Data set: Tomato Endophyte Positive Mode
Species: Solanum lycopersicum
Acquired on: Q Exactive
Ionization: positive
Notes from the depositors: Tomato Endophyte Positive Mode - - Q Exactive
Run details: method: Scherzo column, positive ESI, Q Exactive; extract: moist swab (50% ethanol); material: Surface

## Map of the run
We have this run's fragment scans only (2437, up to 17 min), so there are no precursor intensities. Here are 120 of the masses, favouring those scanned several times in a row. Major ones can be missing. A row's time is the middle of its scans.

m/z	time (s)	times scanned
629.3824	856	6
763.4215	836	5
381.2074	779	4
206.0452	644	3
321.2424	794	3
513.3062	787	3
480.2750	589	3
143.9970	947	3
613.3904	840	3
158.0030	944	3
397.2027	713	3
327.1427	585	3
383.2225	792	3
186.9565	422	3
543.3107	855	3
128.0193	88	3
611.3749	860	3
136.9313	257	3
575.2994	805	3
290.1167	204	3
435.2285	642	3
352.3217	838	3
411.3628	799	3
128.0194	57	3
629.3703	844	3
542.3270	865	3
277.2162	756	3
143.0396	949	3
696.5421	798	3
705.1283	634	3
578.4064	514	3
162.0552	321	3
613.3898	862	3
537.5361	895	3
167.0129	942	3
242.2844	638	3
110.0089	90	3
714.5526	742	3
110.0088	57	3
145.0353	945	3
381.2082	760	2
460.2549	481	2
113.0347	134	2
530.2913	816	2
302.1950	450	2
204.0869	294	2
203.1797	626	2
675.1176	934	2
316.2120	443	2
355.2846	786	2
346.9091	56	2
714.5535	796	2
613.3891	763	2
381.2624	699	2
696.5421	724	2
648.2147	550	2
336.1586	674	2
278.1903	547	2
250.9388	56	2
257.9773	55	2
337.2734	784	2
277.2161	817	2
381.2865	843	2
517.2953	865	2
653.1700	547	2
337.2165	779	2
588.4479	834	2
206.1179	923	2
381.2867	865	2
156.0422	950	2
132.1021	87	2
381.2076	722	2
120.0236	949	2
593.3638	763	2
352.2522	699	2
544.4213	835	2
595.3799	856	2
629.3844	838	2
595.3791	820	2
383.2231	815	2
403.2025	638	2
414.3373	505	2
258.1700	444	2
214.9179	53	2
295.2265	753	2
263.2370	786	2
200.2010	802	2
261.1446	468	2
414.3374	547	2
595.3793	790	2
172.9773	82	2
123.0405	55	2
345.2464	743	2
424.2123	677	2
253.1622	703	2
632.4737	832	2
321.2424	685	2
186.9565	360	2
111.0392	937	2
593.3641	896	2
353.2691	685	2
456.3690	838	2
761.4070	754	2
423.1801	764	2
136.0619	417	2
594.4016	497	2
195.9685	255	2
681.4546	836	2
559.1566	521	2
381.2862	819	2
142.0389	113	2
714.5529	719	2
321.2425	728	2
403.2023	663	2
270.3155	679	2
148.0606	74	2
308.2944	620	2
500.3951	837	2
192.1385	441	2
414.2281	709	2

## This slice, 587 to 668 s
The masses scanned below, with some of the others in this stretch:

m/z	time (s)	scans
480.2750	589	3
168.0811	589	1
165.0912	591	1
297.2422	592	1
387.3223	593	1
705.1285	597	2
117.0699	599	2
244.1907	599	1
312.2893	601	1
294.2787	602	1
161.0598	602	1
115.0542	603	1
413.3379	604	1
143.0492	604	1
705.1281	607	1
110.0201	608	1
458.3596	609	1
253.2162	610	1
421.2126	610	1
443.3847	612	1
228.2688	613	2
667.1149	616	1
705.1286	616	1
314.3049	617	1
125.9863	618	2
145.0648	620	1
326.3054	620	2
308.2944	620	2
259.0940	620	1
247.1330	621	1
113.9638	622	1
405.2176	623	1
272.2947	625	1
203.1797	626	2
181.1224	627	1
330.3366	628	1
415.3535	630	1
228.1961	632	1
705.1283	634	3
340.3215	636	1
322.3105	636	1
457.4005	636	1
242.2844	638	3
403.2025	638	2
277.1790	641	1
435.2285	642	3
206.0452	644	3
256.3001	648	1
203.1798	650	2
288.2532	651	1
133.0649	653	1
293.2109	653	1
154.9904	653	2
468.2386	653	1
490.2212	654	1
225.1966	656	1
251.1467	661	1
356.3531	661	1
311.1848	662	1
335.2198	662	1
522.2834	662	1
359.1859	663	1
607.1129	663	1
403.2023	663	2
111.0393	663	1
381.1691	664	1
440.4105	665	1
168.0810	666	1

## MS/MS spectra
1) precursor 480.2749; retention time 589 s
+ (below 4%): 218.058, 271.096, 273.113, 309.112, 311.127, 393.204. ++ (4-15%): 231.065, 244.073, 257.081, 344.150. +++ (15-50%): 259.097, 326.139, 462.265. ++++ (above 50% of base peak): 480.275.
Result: Best ion formula, uncertain: C29H38NO5+. This scan alone may not settle the call. Confidence 0.76.
Annotated peaks: 231.065 C13H11O4+; 244.073 C14H12O4+•; 257.081 C15H13O4+; 259.097 C15H15O4+; 271.096 C16H15O4+; 273.113 C16H17O4+; 309.112 C19H17O4+; 311.127 C19H19O4+; 326.139 C19H20NO4+; 344.150 C19H22NO5+; 462.265 C29H36NO4+; 480.275 C29H38NO5+ (precursor)

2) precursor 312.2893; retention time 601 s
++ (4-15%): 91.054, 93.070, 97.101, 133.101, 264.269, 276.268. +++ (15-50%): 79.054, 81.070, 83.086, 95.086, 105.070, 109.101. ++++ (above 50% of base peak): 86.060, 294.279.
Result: Tentatively the lipid SPB 19:2;O2 (C19H37NO2, [M+H]+). Confidence 0.86.
Annotated peaks: 79.054 C6H7+; 81.070 C6H9+; 83.086 C6H11+; 86.060 C4H8NO+; 91.054 C7H7+; 93.070 C7H9+; 95.086 C7H11+; 97.101 C7H13+; 105.070 C8H9+; 109.101 C8H13+; 133.101 C10H13+; 264.269 C18H34N+; 276.268 C19H34N+; 294.279 C19H36NO+

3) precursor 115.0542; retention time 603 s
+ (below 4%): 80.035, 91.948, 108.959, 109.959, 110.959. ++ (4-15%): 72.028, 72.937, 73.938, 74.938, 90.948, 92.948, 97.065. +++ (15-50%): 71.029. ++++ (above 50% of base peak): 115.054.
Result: The ion is C9H7+. May be an in-source fragment.

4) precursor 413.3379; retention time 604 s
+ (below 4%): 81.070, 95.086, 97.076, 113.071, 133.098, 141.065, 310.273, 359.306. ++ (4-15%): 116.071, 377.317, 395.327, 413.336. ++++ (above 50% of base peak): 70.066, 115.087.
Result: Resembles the [M+H]+ spectrum of FA 16:1 amide of ornithine (m/z 369.3112); the precursor differs by +C2H4O. So [M+H]+ of C23H44N2O4.
Annotated peaks: 70.066 C4H8N+; 81.070 C6H9+; 95.086 C7H11+; 97.076 C5H9N2+; 115.087 C5H11N2O+; 116.071 C5H10NO2+; 133.098 C5H13N2O2+; 377.317 C23H41N2O2+; 395.327 C23H43N2O3+; 413.336 C23H45N2O4+ (precursor)

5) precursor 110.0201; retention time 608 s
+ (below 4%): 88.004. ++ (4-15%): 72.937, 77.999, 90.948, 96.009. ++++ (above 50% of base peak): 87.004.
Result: Reads as inorganic or metal-containing ion. Confidence 0.92.

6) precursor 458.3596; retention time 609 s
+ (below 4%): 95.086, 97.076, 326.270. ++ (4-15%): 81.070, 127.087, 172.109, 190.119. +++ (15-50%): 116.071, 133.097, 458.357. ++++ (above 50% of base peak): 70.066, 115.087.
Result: The ion is C24H48N3O5+. Confidence 1.00. Class: Carboxylic acids and derivatives.
Annotated peaks: 70.066 C4H8N+; 81.070 C6H9+; 115.087 C5H11N2O+; 116.071 C5H10NO2+; 127.087 C6H11N2O+; 133.097 C5H13N2O2+; 172.109 C7H14N3O2+; 190.119 C7H16N3O3+; 458.357 C24H48N3O5+ (precursor)

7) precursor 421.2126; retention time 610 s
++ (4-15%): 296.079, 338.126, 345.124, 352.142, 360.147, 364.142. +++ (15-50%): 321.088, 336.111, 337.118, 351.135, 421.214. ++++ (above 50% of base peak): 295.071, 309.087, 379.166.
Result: Best ion formula, uncertain: C25H29N2O4+. Confidence 0.53.
Annotated peaks: 295.071 C16H11N2O4+; 296.079 C16H12N2O4+•; 309.087 C17H13N2O4+; 321.088 C18H13N2O4+; 336.111 C19H16N2O4+•; 337.118 C19H17N2O4+; 338.126 C19H18N2O4+•; 351.135 C20H19N2O4+; 352.142 C20H20N2O4+•; 360.147 C22H20N2O3+•; 364.142 C21H20N2O4+•; 379.166 C22H23N2O4+; 421.214 C25H29N2O4+ (precursor)

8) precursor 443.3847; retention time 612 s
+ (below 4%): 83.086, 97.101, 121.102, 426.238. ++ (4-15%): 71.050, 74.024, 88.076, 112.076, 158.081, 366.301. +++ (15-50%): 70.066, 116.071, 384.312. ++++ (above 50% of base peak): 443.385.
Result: Losses from the precursor: C3H9N to 384.312. Tentative formulas, best first: C25H51N2O4+ 0.64. Top candidate: [M+H]+ of C25H50N2O4. Under C25H51N2O4+: fragment formulas: 384.312 C22H42NO4+, 366.301 C22H40NO3+, 158.081 C7H12NO3+, 121.102 C9H13+, 116.071 C5H10NO2+, 112.076 C6H10NO+, 97.101 C7H13+, 88.076 C4H10NO+, 83.086 C6H11+, 74.024 C2H4NO2+, 71.050 C4H7O+, 70.066 C4H8N+. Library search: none.

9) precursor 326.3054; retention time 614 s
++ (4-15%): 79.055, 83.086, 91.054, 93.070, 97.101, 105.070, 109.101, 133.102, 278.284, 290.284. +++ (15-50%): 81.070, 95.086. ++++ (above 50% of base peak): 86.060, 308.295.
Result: The ion is C20H40NO2+. Confidence 1.00.
Annotated peaks: 79.055 C6H7+; 81.070 C6H9+; 83.086 C6H11+; 86.060 C4H8NO+; 91.054 C7H7+; 93.070 C7H9+; 95.086 C7H11+; 97.101 C7H13+; 105.070 C8H9+; 109.101 C8H13+; 133.102 C10H13+; 278.284 C19H36N+; 290.284 C20H36N+; 308.295 C20H38NO+

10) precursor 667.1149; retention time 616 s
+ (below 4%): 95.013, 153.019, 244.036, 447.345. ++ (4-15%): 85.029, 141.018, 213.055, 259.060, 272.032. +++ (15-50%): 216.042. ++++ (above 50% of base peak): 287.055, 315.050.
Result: The ion is C28H27O19+. Confidence 0.99.
Annotated peaks: 85.029 C4H5O2+; 141.018 C6H5O4+; 213.055 C13H9O3+; 216.042 C12H8O4+•; 259.060 C14H11O5+; 287.055 C15H11O6+; 315.050 C16H11O7+

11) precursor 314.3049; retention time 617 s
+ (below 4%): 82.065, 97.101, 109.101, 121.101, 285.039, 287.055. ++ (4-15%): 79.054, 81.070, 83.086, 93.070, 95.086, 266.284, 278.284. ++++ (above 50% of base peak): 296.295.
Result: Level 3: related to SPB 17:1;O2, with +C2H4 (+28.0313 Da). That gives C19H39NO2 ([M+H]+). Treat the relationship as a lead only.
Annotated peaks: 79.054 C6H7+; 81.070 C6H9+; 82.065 C5H8N+; 83.086 C6H11+; 93.070 C7H9+; 95.086 C7H11+; 97.101 C7H13+; 109.101 C8H13+; 121.101 C9H13+; 266.284 C18H36N+; 278.284 C19H36N+; 296.295 C19H38NO+

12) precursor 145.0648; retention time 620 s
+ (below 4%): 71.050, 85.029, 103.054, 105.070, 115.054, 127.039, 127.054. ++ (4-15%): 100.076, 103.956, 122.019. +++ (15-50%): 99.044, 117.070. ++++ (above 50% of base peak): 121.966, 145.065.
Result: The ion is C10H9O+.

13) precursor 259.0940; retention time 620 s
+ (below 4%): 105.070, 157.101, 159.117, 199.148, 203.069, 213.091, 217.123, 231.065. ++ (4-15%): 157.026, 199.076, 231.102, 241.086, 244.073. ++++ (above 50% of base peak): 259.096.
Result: Best ion formula, uncertain: C13H16NaO4+. This scan alone may not settle the call.

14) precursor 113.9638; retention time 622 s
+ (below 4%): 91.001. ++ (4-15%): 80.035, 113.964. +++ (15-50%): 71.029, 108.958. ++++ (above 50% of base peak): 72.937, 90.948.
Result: Likely iron adduct ion: FeC2H4NO+. Confidence 0.97.

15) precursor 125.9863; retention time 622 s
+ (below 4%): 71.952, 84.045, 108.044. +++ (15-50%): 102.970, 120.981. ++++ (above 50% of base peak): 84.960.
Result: Likely calcium adduct ion: CaC3H4NO2+. Confidence 0.65.

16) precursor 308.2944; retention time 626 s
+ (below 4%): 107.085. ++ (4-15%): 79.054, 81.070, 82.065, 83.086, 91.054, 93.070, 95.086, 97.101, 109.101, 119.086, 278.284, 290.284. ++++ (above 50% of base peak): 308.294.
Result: The ion is C20H38NO+. Confidence 0.96.
Annotated peaks: 79.054 C6H7+; 81.070 C6H9+; 82.065 C5H8N+; 83.086 C6H11+; 91.054 C7H7+; 93.070 C7H9+; 95.086 C7H11+; 97.101 C7H13+; 107.085 C8H11+; 109.101 C8H13+; 119.086 C9H11+; 278.284 C19H36N+; 290.284 C20H36N+; 308.294 C20H38NO+ (precursor)

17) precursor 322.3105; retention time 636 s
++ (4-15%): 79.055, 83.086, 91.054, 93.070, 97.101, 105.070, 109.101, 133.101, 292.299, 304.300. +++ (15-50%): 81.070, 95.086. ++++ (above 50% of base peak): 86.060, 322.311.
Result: The ion is C21H40NO+. Confidence 0.97.
Annotated peaks: 79.055 C6H7+; 81.070 C6H9+; 83.086 C6H11+; 86.060 C4H8NO+; 91.054 C7H7+; 93.070 C7H9+; 95.086 C7H11+; 97.101 C7H13+; 105.070 C8H9+; 109.101 C8H13+; 133.101 C10H13+; 292.299 C20H38N+; 304.300 C21H38N+; 322.311 C21H40NO+ (precursor)

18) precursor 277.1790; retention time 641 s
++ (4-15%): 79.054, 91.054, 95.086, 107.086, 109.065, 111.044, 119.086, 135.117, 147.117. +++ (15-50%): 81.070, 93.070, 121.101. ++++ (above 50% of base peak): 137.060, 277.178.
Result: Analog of 4,4a-Dimethyl-6-prop-1-en-2-yl-1,3,4,5,6,7-hexahydronaphthalen-2-one (C=C(C)C1CC=C2CC(=O)CC(C)C2(C)C1); mass difference +58.0055, +C2H2O2. Likely C17H24O3, observed as [M+H]+. Treat the relationship as a lead only.
Annotated peaks: 79.054 C6H7+; 81.070 C6H9+; 91.054 C7H7+; 93.070 C7H9+; 95.086 C7H11+; 107.086 C8H11+; 109.065 C7H9O+; 111.044 C6H7O2+; 119.086 C9H11+; 121.101 C9H13+; 135.117 C10H15+; 137.060 C8H9O2+; 277.178 C17H25O3+ (precursor)

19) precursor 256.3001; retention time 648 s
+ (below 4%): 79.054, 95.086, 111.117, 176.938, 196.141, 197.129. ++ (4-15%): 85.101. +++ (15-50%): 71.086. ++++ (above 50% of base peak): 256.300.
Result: The ion is C17H38N+. Confidence 1.00. Class: Organonitrogen compounds.
Annotated peaks: 71.086 C5H11+; 85.101 C6H13+; 256.300 C17H38N+ (precursor)

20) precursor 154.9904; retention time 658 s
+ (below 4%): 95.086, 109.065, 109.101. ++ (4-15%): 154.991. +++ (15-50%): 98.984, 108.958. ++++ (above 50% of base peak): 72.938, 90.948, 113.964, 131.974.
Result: Reads as inorganic or metal-containing ion. Confidence 0.80.

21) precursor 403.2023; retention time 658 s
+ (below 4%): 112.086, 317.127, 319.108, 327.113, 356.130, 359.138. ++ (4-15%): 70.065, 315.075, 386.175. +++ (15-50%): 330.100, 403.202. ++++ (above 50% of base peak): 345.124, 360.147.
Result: Likely iron adduct ion: FeC18H37NO5+. Confidence 0.51.

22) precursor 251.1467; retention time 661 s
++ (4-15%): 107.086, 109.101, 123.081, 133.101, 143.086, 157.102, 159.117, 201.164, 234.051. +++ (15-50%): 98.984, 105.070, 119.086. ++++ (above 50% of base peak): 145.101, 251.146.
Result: Best ion formula, uncertain: C15H23OS+. Confidence 0.80.
Annotated peaks: 105.070 C8H9+; 107.086 C8H11+; 109.101 C8H13+; 119.086 C9H11+; 123.081 C8H11O+; 133.101 C10H13+; 143.086 C11H11+; 145.101 C11H13+; 157.102 C12H13+; 159.117 C12H15+; 201.164 C15H21+; 251.146 C15H23OS+ (precursor)

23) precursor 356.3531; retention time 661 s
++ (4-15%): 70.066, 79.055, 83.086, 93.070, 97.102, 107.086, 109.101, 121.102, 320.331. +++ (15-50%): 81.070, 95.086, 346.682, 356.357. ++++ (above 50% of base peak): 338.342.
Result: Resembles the [M+H]+ spectrum of FA 22:1 (m/z 339.3258); the precursor differs by +H3N. That gives C22H46NO2+. The link is tentative.
Annotated peaks: 81.070 C6H9+; 83.086 C6H11+; 93.070 C7H9+; 95.086 C7H11+; 97.102 C7H13+; 107.086 C8H11+; 109.101 C8H13+; 121.102 C9H13+; 320.331 C22H42N+; 338.342 C22H44NO+; 356.357 C22H46NO2+ (precursor)

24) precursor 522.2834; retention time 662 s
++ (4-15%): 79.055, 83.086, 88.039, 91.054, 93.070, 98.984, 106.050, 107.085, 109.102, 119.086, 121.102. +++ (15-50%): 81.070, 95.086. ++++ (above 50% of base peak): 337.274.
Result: Tentatively the lipid LPS 18:2 (C24H44NO9P, [M+H]+). Confidence 0.66.
Annotated peaks: 79.055 C6H7+; 81.070 C6H9+; 83.086 C6H11+; 88.039 C3H6NO2+; 91.054 C7H7+; 93.070 C7H9+; 95.086 C7H11+; 98.984 H4O4P+; 106.050 C3H8NO3+; 107.085 C8H11+; 109.102 C8H13+; 119.086 C9H11+; 121.102 C9H13+; 337.274 C21H37O3+

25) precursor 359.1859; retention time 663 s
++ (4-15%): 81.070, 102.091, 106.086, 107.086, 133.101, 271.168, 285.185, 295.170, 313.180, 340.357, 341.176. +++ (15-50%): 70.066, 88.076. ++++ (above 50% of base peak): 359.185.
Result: Losses from the precursor: H2O to 341.176, CH2O2 to 313.180, CH2O2 + H2O to 295.170, C2H2O3 to 285.185. Low-mass fragments fit 133.101 C10H13+, 107.086 C8H11+, 106.086 C4H12NO2+, 88.076 C4H10NO+, 81.070 C6H9+, 70.066 C4H8N+. No confident formula. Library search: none.

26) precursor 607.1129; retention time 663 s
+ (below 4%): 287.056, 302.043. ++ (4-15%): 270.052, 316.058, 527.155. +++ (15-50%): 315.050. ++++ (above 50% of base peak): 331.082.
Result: Losses from the precursor: SO3 to 527.155. Tentative formulas, best first: C27H27O14S+ 0.72. Top candidate: [M+H]+ of C27H26O14S. Under C27H27O14S+: fragments: 527.155 C27H27O11+, 331.082 C17H15O7+, 315.050 C16H11O7+. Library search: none.

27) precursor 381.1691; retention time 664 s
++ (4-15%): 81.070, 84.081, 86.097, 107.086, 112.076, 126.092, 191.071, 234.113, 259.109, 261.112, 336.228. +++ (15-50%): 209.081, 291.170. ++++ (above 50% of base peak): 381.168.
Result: Low-mass fragments fit 126.092 C7H12NO+, 112.076 C6H10NO+, 107.086 C8H11+, 86.097 C5H12N+, 84.081 C5H10N+, 81.070 C6H9+. No confident formula. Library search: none.

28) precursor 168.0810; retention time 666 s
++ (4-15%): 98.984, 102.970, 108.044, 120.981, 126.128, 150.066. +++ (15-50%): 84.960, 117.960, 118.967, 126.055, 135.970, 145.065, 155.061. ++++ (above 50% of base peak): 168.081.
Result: No confident formula. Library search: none.

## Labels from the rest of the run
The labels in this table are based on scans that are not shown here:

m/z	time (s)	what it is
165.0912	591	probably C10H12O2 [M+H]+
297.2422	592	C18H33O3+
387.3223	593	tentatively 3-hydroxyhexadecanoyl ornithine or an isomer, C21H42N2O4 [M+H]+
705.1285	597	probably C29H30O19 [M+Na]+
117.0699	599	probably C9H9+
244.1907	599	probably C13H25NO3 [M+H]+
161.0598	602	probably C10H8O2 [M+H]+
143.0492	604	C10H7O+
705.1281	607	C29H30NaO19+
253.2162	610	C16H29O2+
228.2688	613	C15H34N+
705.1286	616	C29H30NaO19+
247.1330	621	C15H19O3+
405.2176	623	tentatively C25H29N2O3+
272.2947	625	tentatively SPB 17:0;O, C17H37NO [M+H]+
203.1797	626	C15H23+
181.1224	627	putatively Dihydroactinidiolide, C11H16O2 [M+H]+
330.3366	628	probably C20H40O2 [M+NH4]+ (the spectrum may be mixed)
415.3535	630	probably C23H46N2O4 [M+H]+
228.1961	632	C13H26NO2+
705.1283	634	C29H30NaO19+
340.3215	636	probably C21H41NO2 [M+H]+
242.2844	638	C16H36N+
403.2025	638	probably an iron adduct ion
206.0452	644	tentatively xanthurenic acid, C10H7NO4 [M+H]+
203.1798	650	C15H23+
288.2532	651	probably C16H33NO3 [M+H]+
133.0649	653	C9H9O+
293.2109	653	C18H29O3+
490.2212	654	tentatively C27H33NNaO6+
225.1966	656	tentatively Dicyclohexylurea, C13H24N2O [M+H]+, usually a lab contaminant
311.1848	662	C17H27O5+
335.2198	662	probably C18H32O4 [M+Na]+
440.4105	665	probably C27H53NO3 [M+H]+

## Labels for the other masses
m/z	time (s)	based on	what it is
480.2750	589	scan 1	tentatively C29H38NO5+
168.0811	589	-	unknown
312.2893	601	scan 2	tentatively SPB 19:2;O2, C19H37NO2 [M+H]+
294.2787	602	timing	probably [M+H-H2O]+ of the molecule that gives 312.2893 (tentatively SPB 19:2;O2)
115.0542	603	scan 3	probably C9H7+
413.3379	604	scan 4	probably C23H44N2O4 [M+H]+
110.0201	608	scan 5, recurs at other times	probably an inorganic or metal-containing ion (perhaps background, or a peak's tail)
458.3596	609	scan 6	C24H48N3O5+
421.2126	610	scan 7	tentatively C25H29N2O4+
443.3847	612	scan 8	unknown
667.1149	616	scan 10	C28H27O19+
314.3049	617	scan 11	probably C19H39NO2 [M+H]+
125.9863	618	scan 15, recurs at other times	probably a calcium adduct ion (perhaps background, or a peak's tail)
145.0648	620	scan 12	probably C10H9O+
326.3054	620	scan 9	C20H40NO2+
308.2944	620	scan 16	C20H38NO+
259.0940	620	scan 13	tentatively C13H16NaO4+
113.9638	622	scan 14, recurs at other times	probably an iron adduct ion (perhaps background, or a peak's tail)
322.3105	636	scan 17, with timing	probably [M+H-H2O]+ of the molecule that gives 340.3215 (C21H41NO2)
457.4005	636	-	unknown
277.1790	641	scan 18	probably C17H24O3 [M+H]+
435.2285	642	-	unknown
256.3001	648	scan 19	C17H38N+
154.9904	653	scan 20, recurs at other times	probably an inorganic or metal-containing ion (perhaps background, or a peak's tail)
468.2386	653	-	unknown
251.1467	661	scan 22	tentatively C15H23OS+
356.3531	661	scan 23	C22H46NO2+
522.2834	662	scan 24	tentatively LPS 18:2, C24H44NO9P [M+H]+
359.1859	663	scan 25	unknown
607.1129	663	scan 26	unknown
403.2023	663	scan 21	probably an iron adduct ion
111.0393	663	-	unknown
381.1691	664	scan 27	unknown
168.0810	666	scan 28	unknown

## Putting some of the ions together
- At 601 s, 2 masses probably come from one molecule, tentatively SPB 19:2;O2 (C19H37NO2): 312.2893 [M+H]+ and 294.2787 [M+H-H2O]+.
- At 636 s, 2 masses probably come from one molecule, C21H41NO2: 340.3215 [M+H]+ and 322.3105 [M+H-H2O]+.